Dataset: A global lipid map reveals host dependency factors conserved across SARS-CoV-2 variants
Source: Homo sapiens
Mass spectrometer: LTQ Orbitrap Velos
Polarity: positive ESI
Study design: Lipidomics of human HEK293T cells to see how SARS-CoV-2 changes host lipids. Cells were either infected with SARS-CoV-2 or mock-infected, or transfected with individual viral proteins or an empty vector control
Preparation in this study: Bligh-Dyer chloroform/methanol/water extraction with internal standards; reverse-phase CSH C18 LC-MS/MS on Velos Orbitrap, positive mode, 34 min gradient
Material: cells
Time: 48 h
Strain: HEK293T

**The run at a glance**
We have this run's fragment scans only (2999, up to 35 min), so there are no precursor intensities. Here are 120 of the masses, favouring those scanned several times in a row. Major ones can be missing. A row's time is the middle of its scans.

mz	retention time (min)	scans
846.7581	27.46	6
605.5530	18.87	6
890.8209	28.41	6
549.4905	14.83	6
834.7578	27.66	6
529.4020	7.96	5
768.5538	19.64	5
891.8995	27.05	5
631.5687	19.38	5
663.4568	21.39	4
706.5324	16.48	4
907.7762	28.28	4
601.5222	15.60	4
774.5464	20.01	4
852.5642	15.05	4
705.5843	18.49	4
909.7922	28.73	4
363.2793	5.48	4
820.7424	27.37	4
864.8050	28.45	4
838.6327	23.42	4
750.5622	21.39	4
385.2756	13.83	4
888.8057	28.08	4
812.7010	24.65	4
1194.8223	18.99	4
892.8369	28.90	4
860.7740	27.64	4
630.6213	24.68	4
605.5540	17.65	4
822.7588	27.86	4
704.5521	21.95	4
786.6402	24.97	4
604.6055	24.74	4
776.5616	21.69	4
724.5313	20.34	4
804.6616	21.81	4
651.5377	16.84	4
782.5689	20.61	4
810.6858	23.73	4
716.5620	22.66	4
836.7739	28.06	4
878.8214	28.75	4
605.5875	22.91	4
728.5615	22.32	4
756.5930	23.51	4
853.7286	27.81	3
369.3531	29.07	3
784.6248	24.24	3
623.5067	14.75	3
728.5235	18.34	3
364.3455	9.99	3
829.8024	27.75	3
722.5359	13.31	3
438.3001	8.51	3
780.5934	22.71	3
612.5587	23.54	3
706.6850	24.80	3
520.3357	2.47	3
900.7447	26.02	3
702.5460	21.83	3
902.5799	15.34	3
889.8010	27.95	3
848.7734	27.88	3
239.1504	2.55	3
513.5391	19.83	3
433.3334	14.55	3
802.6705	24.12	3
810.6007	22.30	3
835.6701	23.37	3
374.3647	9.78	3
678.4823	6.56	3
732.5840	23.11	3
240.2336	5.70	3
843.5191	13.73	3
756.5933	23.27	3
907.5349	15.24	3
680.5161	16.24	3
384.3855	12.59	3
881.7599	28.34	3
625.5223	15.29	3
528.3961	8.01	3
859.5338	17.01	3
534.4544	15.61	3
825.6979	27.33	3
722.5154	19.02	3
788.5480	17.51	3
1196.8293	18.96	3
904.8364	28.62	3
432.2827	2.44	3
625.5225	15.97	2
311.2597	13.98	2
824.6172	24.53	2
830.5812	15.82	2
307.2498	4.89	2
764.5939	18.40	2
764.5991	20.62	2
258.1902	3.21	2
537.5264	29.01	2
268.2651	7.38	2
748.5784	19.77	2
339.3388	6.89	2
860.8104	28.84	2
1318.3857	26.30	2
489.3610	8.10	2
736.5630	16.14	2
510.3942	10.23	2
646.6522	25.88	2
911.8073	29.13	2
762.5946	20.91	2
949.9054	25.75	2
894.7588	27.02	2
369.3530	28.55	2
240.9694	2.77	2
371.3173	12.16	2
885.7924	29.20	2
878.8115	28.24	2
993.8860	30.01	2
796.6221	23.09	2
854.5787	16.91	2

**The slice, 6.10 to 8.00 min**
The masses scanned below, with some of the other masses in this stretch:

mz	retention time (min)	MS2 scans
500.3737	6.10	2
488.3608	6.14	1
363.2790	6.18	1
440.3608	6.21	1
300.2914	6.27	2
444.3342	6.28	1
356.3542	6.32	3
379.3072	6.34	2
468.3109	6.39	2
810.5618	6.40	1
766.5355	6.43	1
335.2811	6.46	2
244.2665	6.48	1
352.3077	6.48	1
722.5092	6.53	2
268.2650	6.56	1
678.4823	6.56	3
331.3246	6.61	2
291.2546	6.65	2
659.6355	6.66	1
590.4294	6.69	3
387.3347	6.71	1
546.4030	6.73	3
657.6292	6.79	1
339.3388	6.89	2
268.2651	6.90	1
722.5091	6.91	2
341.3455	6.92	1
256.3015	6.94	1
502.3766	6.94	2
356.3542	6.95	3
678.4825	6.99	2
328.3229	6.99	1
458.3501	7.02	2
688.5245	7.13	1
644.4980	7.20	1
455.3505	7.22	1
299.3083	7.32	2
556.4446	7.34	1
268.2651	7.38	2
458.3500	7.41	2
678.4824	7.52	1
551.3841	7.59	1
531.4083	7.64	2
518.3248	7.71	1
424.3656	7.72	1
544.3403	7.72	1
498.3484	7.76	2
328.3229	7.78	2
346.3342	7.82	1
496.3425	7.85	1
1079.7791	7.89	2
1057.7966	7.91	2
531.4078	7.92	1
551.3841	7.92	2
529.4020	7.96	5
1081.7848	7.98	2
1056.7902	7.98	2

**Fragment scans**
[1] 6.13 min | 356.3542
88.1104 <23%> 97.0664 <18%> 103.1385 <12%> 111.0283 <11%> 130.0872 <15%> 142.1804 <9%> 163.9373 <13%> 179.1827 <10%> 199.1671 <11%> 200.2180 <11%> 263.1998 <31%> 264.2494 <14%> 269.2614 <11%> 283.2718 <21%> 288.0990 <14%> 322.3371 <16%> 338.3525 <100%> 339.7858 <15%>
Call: Best ion formula, uncertain: C22H46NO2+. Some main peaks are unassigned, so the spectrum may be mixed.

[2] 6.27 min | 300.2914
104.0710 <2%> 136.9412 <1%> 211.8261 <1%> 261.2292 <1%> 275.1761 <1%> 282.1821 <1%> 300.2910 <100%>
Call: Ion formula C18H38NO2+; adduct and structure open.

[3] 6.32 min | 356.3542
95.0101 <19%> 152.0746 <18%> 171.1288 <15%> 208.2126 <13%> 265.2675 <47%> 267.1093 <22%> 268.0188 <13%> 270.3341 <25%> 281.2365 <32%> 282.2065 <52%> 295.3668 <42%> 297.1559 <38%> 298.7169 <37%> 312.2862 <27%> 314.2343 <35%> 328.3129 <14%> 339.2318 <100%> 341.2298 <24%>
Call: Best ion formula, uncertain: C22H46NO2+. Some main peaks are unassigned, so the spectrum may be mixed.

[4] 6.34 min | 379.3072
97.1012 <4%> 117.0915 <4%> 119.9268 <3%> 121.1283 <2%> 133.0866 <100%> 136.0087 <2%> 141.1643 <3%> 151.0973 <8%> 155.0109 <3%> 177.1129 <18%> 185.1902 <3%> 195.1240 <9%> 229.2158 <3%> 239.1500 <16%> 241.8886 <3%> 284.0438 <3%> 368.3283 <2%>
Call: Tentatively 2-[2-[2-[2-(2-decoxyethoxy)ethoxy]ethoxy]ethoxy]ethanol, CCCCCCCCCCOCCOCCOCCOCCOCCO or a related isomer (C20H42O6, [M+H]+). Class: Organooxygen compounds.
Assigned peaks: m/z 239.1500 C10H23O6+ | m/z 195.1240 C8H19O5+ | m/z 177.1129 C8H17O4+ | m/z 151.0973 C6H15O4+ | m/z 133.0866 C6H13O3+

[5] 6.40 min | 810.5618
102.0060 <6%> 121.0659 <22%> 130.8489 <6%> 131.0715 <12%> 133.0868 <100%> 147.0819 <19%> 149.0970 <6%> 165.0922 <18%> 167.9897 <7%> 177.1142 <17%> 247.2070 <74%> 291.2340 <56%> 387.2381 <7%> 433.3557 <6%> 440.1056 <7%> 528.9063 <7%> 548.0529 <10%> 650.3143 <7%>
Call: Tentatively CCCCCCCCCc1ccc(OCCOCCOCCOCCOCCOCCOCCOCCOCCOCCOCCOCCOCCO)cc1 or a related isomer (C41H76O14, [M+NH4]+). Class: Phenol ethers.
Possible structures for C41H76O14 [M+NH4]+ (probability): 0.38 CCCCCCCCCc1ccc(OCCOCCOCCOCCOCCOCCOCCOCCOCCOCCOCCOCCOCCO)cc1 | 0.06 CCC(C)CCC(CC)c1ccc(OCCOCCOCCOCCOCCOCCOCCOCCOCCOCCOCCOCCOCCO)cc1 | 0.05 CCCCCCC(C)(C)c1ccc(OCCOCCOCCOCCOCCOCCOCCOCCOCCOCCOCCOCCOCCO)cc1 | 0.04 CCCCCC(C)(CC)c1ccc(OCCOCCOCCOCCOCCOCCOCCOCCOCCOCCOCCOCCOCCO)cc1 | 0.47 something else
Assigned peaks: m/z 433.3557 C24H49O6+ | m/z 387.2381 C20H35O7+ | m/z 291.2340 C19H31O2+ | m/z 247.2070 C17H27O+ | m/z 165.0922 C10H13O2+ | m/z 149.0970 C10H13O+ | m/z 147.0819 C10H11O+ | m/z 133.0868 C6H13O3+ | m/z 131.0715 C6H11O3+ | m/z 121.0659 C8H9O+

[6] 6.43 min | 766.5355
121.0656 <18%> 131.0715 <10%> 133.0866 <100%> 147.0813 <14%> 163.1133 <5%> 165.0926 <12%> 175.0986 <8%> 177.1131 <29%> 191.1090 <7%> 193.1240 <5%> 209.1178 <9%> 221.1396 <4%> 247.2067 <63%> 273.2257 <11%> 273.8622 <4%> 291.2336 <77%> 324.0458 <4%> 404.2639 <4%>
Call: Tentatively CCCCCCCCCc1ccc(OCCOCCOCCOCCOCCOCCOCCOCCOCCOCCOCCOCCO)cc1 or a related isomer (C39H72O13, [M+NH4]+). Class: Phenol ethers.
Possible structures for C39H72O13 [M+NH4]+ (probability): 0.36 CCCCCCCCCc1ccc(OCCOCCOCCOCCOCCOCCOCCOCCOCCOCCOCCOCCO)cc1 | 0.04 CCC(C)CCC(CC)c1ccc(OCCOCCOCCOCCOCCOCCOCCOCCOCCOCCOCCOCCO)cc1 | 0.03 CCCCCCC(C)(C)c1ccc(OCCOCCOCCOCCOCCOCCOCCOCCOCCOCCOCCOCCO)cc1 | 0.57 something else
Assigned peaks: m/z 291.2336 C19H31O2+ | m/z 247.2067 C17H27O+ | m/z 221.1396 C10H21O5+ | m/z 209.1178 C12H17O3+ | m/z 193.1240 C12H17O2+ | m/z 177.1131 C8H17O4+ | m/z 165.0926 C10H13O2+ | m/z 163.1133 C11H15O+ | m/z 147.0813 C10H11O+ | m/z 133.0866 C6H13O3+ | m/z 131.0715 C6H11O3+ | m/z 121.0656 C8H9O+

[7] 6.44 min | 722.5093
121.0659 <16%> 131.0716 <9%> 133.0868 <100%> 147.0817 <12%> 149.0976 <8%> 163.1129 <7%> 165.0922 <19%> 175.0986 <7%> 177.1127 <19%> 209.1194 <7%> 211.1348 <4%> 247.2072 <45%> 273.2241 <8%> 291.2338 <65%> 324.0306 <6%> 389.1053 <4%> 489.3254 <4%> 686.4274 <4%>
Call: Tentatively CCCCCCCCCc1ccc(OCCOCCOCCOCCOCCOCCOCCOCCOCCOCCOCCO)cc1 or a related isomer (C37H68O12, [M+NH4]+). Class: Phenol ethers.
Possible structures for C37H68O12 [M+NH4]+ (probability): 0.39 CCCCCCCCCc1ccc(OCCOCCOCCOCCOCCOCCOCCOCCOCCOCCOCCO)cc1 | 0.05 CCCCCCC(C)(C)c1ccc(OCCOCCOCCOCCOCCOCCOCCOCCOCCOCCOCCO)cc1 | 0.05 CCC(C)CCC(CC)c1ccc(OCCOCCOCCOCCOCCOCCOCCOCCOCCOCCOCCO)cc1 | 0.04 CCCCCC(C)(CC)c1ccc(OCCOCCOCCOCCOCCOCCOCCOCCOCCOCCOCCO)cc1 | 0.47 something else
Assigned peaks: m/z 291.2338 C19H31O2+ | m/z 247.2072 C17H27O+ | m/z 177.1127 C8H17O4+ | m/z 165.0922 C10H13O2+ | m/z 163.1129 C11H15O+ | m/z 149.0976 C10H13O+ | m/z 147.0817 C10H11O+ | m/z 133.0868 C6H13O3+ | m/z 131.0716 C6H11O3+ | m/z 121.0659 C8H9O+

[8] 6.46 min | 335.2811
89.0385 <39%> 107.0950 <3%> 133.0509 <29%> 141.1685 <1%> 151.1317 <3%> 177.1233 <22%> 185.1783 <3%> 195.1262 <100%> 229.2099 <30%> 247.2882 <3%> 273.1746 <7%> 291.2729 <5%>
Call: Ion formula C18H39O5+; adduct and structure open. A better scan would help confirm this. Some main peaks are unassigned, so the spectrum may be mixed.

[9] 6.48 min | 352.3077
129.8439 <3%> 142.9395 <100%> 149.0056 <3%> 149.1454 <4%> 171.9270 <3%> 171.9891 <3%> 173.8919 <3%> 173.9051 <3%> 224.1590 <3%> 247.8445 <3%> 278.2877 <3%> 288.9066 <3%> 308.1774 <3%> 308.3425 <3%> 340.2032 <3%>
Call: Best ion formula, uncertain: C18H42NO5+. This ion alone may not settle the call. Some main peaks are unassigned, so the spectrum may be mixed.

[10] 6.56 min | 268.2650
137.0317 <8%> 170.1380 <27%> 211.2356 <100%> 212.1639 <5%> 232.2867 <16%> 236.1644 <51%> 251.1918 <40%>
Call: Best ion formula, uncertain: C17H34NO+. A better scan would help confirm this. Some main peaks are unassigned, so the spectrum may be mixed.

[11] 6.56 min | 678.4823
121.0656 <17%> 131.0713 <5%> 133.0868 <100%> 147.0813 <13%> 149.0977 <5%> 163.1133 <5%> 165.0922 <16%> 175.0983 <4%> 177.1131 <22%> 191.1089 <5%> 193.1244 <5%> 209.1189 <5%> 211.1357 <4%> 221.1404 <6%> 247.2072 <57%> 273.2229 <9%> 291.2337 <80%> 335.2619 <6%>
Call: Tentatively CCCCCCCCCc1ccc(OCCOCCOCCOCCOCCOCCOCCOCCOCCOCCO)cc1 or a related isomer (C35H64O11, [M+NH4]+). Class: Phenol ethers.
Possible structures for C35H64O11 [M+NH4]+ (probability): 0.34 CCCCCCCCCc1ccc(OCCOCCOCCOCCOCCOCCOCCOCCOCCOCCO)cc1 | 0.06 CC(C)CC(C)CC(C)c1ccc(OCCOCCOCCOCCOCCOCCOCCOCCOCCOCCO)cc1 | 0.06 CCC(C)CCC(CC)c1ccc(OCCOCCOCCOCCOCCOCCOCCOCCOCCOCCO)cc1 | 0.04 CCCCCCC(C)(C)c1ccc(OCCOCCOCCOCCOCCOCCOCCOCCOCCOCCO)cc1 | 0.03 CC(C)CCCCCCc1ccc(OCCOCCOCCOCCOCCOCCOCCOCCOCCOCCO)cc1 | 0.47 something else
Assigned peaks: m/z 291.2337 C19H31O2+ | m/z 273.2229 C19H29O+ | m/z 247.2072 C17H27O+ | m/z 221.1404 C10H21O5+ | m/z 209.1189 C12H17O3+ | m/z 177.1131 C8H17O4+ | m/z 175.0983 C8H15O4+ | m/z 165.0922 C10H13O2+ | m/z 163.1133 C11H15O+ | m/z 149.0977 C10H13O+ | m/z 147.0813 C10H11O+ | m/z 133.0868 C6H13O3+ | m/z 131.0713 C6H11O3+ | m/z 121.0656 C8H9O+

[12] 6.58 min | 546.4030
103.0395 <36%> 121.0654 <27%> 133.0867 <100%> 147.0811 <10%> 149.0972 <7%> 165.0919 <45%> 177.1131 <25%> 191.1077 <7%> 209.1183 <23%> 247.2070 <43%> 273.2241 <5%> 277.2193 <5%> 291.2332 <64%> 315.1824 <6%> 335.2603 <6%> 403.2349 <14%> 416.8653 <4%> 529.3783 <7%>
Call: Tentatively CCCCCCCCCc1ccc(OCCOCCOCCOCCOCCOCCOCCO)cc1 or a related isomer (C29H52O8, [M+NH4]+).
Possible structures for C29H52O8 [M+NH4]+ (probability): 0.21 CCCCCCCCCc1ccc(OCCOCCOCCOCCOCCOCCOCCO)cc1 | 0.17 CCCCCCC(C)(C)c1ccc(OCCOCCOCCOCCOCCOCCOCCO)cc1 | 0.62 something else
Assigned peaks: m/z 529.3783 C29H53O8+ (loss of NH3) | m/z 403.2349 C20H35O8+ | m/z 315.1824 C16H27O6+ | m/z 291.2332 C19H31O2+ | m/z 247.2070 C17H27O+ | m/z 209.1183 C12H17O3+ | m/z 191.1077 C12H15O2+ | m/z 165.0919 C10H13O2+ | m/z 149.0972 C10H13O+ | m/z 147.0811 C10H11O+ | m/z 121.0654 C8H9O+ | m/z 103.0395 C4H7O3+

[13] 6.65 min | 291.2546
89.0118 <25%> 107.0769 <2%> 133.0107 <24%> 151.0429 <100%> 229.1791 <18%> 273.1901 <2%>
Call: Best ion formula, uncertain: C16H35O4+. A better scan would help confirm this. Some main peaks are unassigned, so the spectrum may be mixed.

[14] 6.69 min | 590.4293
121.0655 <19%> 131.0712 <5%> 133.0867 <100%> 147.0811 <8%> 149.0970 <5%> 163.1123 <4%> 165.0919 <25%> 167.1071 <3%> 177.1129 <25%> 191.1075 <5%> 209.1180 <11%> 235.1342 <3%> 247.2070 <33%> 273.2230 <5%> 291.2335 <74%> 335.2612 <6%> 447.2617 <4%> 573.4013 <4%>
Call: Tentatively CCCCCCCCCc1ccc(OCCOCCOCCOCCOCCOCCOCCOCCO)cc1 or a related isomer (C31H56O9, [M+NH4]+).
Possible structures for C31H56O9 [M+NH4]+ (probability): 0.32 CCCCCCCCCc1ccc(OCCOCCOCCOCCOCCOCCOCCOCCO)cc1 | 0.06 CCCCCCC(C)(C)c1ccc(OCCOCCOCCOCCOCCOCCOCCOCCO)cc1 | 0.04 CCC(C)CCC(CC)c1ccc(OCCOCCOCCOCCOCCOCCOCCOCCO)cc1 | 0.04 CCCCC(CCCC)c1ccc(OCCOCCOCCOCCOCCOCCOCCOCCO)cc1 | 0.03 CCCCCC(C)(CC)c1ccc(OCCOCCOCCOCCOCCOCCOCCOCCO)cc1 | 0.51 something else
Assigned peaks: m/z 573.4013 C31H57O9+ (loss of NH3) | m/z 447.2617 C22H39O9+ | m/z 291.2335 C19H31O2+ | m/z 273.2230 C19H29O+ | m/z 247.2070 C17H27O+ | m/z 209.1180 C12H17O3+ | m/z 191.1075 C12H15O2+ | m/z 165.0919 C10H13O2+ | m/z 149.0970 C10H13O+ | m/z 147.0811 C10H11O+ | m/z 131.0712 C6H11O3+ | m/z 121.0655 C8H9O+

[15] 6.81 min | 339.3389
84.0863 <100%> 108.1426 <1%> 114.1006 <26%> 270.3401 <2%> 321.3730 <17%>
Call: Ion formula C21H43N2O+; adduct and structure open. A better scan would help confirm this. Some main peaks are unassigned, so the spectrum may be mixed.

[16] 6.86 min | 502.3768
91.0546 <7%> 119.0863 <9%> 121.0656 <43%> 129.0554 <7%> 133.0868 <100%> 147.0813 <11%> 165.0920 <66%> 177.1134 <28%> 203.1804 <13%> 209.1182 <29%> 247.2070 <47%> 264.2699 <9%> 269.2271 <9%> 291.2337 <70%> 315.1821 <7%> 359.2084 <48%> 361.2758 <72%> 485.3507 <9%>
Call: Tentatively CCCCCCCCCc1ccc(OCCOCCOCCOCCOCCOCCO)cc1 or a related isomer (C27H48O7, [M+NH4]+).
Possible structures for C27H48O7 [M+NH4]+ (probability): 0.21 CCCCCCCCCc1ccc(OCCOCCOCCOCCOCCOCCO)cc1 | 0.09 CCCCCCC(C)(C)c1ccc(OCCOCCOCCOCCOCCOCCO)cc1 | 0.70 something else
Assigned peaks: m/z 485.3507 C27H49O7+ (loss of NH3) | m/z 359.2084 C18H31O7+ | m/z 315.1821 C16H27O6+ | m/z 269.2271 C20H29+ | m/z 264.2699 C18H34N+ | m/z 247.2070 C17H27O+ | m/z 209.1182 C12H17O3+ | m/z 203.1804 C15H23+ | m/z 165.0920 C10H13O2+ | m/z 147.0813 C10H11O+ | m/z 129.0554 C6H9O3+ | m/z 121.0656 C8H9O+ | m/z 119.0863 C9H11+ | m/z 91.0546 C7H7+

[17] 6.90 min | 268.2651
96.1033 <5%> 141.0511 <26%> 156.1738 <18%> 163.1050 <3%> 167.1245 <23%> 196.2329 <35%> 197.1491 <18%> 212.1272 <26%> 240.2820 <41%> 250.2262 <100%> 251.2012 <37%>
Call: Best ion formula, uncertain: C17H34NO+. A better scan would help confirm this. Some main peaks are unassigned, so the spectrum may be mixed.

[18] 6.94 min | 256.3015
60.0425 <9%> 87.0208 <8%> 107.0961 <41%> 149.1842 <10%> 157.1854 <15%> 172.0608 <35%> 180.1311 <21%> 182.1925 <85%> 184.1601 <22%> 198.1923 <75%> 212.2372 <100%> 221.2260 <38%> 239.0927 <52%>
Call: Best ion formula, uncertain: C17H38N+. Some main peaks are unassigned, so the spectrum may be mixed.

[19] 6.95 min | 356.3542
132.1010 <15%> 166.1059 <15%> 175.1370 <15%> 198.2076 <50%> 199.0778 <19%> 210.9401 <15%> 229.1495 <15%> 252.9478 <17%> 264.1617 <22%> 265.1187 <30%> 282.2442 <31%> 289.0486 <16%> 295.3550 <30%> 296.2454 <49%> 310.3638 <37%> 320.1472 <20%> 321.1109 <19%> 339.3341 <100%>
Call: Best ion formula, uncertain: C22H46NO2+. Some main peaks are unassigned, so the spectrum may be mixed.

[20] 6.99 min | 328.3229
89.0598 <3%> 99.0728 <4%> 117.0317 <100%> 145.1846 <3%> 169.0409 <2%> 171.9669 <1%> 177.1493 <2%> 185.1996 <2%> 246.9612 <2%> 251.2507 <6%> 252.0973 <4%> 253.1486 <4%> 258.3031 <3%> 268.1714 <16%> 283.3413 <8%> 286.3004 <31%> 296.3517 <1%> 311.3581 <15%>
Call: Best ion formula, uncertain: C20H42NO2+. Some main peaks are unassigned, so the spectrum may be mixed.

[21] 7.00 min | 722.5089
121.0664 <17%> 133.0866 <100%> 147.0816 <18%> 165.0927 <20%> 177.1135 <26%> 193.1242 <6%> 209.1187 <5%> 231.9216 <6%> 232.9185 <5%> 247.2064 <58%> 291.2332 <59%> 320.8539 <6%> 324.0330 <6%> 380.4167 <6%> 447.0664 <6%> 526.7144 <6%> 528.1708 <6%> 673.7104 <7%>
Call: Tentatively CCCCCCCCCc1ccc(OCCOCCOCCOCCOCCOCCOCCOCCOCCOCCOCCO)cc1 or a related isomer (C37H68O12, [M+NH4]+). Class: Phenol ethers.
Possible structures for C37H68O12 [M+NH4]+ (probability): 0.39 CCCCCCCCCc1ccc(OCCOCCOCCOCCOCCOCCOCCOCCOCCOCCOCCO)cc1 | 0.05 CCCCCCC(C)(C)c1ccc(OCCOCCOCCOCCOCCOCCOCCOCCOCCOCCOCCO)cc1 | 0.05 CCC(C)CCC(CC)c1ccc(OCCOCCOCCOCCOCCOCCOCCOCCOCCOCCOCCO)cc1 | 0.04 CCCCCC(C)(CC)c1ccc(OCCOCCOCCOCCOCCOCCOCCOCCOCCOCCOCCO)cc1 | 0.47 something else
Assigned peaks: m/z 291.2332 C19H31O2+ | m/z 247.2064 C17H27O+ | m/z 209.1187 C12H17O3+ | m/z 193.1242 C12H17O2+ | m/z 177.1135 C8H17O4+ | m/z 165.0927 C10H13O2+ | m/z 147.0816 C10H11O+ | m/z 133.0866 C6H13O3+ | m/z 121.0664 C8H9O+

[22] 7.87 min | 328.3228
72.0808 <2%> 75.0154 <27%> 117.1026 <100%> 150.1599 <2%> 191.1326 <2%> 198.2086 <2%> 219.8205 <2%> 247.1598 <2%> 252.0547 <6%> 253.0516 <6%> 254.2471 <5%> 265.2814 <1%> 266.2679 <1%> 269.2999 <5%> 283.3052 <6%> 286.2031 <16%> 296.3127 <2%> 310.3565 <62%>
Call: Best ion formula, uncertain: C20H42NO2+. Some main peaks are unassigned, so the spectrum may be mixed.

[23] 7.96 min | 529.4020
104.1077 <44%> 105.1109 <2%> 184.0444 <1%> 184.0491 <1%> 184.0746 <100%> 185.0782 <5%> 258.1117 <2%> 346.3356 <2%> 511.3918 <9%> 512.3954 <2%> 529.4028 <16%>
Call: Candidate ion formulas, none certain: C32H53N2O4+ 0.87; C25H58N2O7P+ 0.13. The first would be C32H52N2O4 as [M+H]+. If C32H53N2O4+: assigned product ions: 511.3918 C32H51N2O3+, 104.1077 C5H14NO+. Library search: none.

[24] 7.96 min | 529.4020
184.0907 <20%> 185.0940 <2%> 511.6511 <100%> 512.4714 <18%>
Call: Best ion formula, uncertain: C32H53N2O4+. A better scan would help confirm this. Some main peaks are unassigned, so the spectrum may be mixed.

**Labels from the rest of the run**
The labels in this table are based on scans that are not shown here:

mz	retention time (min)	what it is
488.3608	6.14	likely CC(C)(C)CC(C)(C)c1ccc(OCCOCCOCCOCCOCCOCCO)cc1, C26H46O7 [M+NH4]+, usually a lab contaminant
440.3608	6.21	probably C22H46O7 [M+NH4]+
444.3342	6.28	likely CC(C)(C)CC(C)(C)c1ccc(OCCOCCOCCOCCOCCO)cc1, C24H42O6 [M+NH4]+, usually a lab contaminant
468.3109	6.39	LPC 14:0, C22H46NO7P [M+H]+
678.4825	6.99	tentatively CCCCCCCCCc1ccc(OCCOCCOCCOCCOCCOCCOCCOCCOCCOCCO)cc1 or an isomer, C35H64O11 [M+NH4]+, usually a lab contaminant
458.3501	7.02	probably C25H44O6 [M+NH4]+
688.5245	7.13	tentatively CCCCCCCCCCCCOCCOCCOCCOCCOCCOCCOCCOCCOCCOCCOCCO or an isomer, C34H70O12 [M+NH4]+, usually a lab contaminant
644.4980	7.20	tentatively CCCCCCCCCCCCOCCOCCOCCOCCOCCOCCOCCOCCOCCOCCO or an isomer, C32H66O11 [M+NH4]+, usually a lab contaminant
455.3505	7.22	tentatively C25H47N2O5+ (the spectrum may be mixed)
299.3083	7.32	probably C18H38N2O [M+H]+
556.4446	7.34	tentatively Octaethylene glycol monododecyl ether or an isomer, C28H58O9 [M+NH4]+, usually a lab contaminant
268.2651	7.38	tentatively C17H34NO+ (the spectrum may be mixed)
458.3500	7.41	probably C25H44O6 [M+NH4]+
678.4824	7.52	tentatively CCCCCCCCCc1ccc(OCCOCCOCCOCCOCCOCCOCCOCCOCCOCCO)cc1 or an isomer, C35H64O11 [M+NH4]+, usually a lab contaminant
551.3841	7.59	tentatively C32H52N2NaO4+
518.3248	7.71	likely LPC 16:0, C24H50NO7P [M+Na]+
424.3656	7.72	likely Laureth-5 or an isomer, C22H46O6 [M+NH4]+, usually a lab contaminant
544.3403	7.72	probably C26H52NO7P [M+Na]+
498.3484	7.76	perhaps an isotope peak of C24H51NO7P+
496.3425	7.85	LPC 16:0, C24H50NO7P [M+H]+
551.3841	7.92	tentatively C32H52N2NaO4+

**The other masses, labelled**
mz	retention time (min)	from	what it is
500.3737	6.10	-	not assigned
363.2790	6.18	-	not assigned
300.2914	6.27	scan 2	probably C18H38NO2+
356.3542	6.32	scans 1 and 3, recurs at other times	tentatively C22H46NO2+ (the spectrum may be mixed) (perhaps background, or a peak's tail)
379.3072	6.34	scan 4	tentatively 2-[2-[2-[2-(2-decoxyethoxy)ethoxy]ethoxy]ethoxy]ethanol or an isomer, C20H42O6 [M+H]+, usually a lab contaminant
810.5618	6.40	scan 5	tentatively CCCCCCCCCc1ccc(OCCOCCOCCOCCOCCOCCOCCOCCOCCOCCOCCOCCOCCO)cc1 or an isomer, C41H76O14 [M+NH4]+, usually a lab contaminant
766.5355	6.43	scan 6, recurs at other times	tentatively CCCCCCCCCc1ccc(OCCOCCOCCOCCOCCOCCOCCOCCOCCOCCOCCOCCO)cc1 or an isomer, C39H72O13 [M+NH4]+, usually a lab contaminant (perhaps background, or a peak's tail)
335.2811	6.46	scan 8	probably C18H39O5+ (the spectrum may be mixed)
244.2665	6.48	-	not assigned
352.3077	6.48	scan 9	tentatively C18H42NO5+ (the spectrum may be mixed)
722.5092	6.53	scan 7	tentatively CCCCCCCCCc1ccc(OCCOCCOCCOCCOCCOCCOCCOCCOCCOCCOCCO)cc1 or an isomer, C37H68O12 [M+NH4]+, usually a lab contaminant
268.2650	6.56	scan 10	tentatively C17H34NO+ (the spectrum may be mixed)
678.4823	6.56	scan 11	tentatively CCCCCCCCCc1ccc(OCCOCCOCCOCCOCCOCCOCCOCCOCCOCCO)cc1 or an isomer, C35H64O11 [M+NH4]+, usually a lab contaminant
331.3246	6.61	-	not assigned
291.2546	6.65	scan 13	tentatively C16H35O4+ (the spectrum may be mixed)
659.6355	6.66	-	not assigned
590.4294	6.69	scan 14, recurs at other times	tentatively CCCCCCCCCc1ccc(OCCOCCOCCOCCOCCOCCOCCOCCO)cc1 or an isomer, C31H56O9 [M+NH4]+, usually a lab contaminant (perhaps background, or a peak's tail)
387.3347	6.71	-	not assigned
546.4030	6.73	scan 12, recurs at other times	tentatively CCCCCCCCCc1ccc(OCCOCCOCCOCCOCCOCCOCCO)cc1 or an isomer, C29H52O8 [M+NH4]+, usually a lab contaminant (perhaps background, or a peak's tail)
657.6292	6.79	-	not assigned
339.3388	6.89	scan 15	probably C21H43N2O+ (the spectrum may be mixed)
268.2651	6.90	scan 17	tentatively C17H34NO+ (the spectrum may be mixed)
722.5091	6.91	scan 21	tentatively CCCCCCCCCc1ccc(OCCOCCOCCOCCOCCOCCOCCOCCOCCOCCOCCO)cc1 or an isomer, C37H68O12 [M+NH4]+, usually a lab contaminant
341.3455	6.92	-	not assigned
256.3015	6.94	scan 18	tentatively C17H38N+ (the spectrum may be mixed)
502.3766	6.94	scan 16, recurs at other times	tentatively CCCCCCCCCc1ccc(OCCOCCOCCOCCOCCOCCO)cc1 or an isomer, C27H48O7 [M+NH4]+, usually a lab contaminant (perhaps background, or a peak's tail)
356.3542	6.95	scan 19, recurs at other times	tentatively C22H46NO2+ (the spectrum may be mixed) (perhaps background, or a peak's tail)
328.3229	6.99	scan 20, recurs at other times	tentatively C20H42NO2+ (the spectrum may be mixed) (perhaps background, or a peak's tail)
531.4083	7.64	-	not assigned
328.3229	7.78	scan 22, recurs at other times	tentatively C20H42NO2+ (the spectrum may be mixed) (perhaps background, or a peak's tail)
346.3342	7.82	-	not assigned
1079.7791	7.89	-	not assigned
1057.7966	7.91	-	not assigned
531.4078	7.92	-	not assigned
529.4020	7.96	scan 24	tentatively C32H53N2O4+ (the spectrum may be mixed)
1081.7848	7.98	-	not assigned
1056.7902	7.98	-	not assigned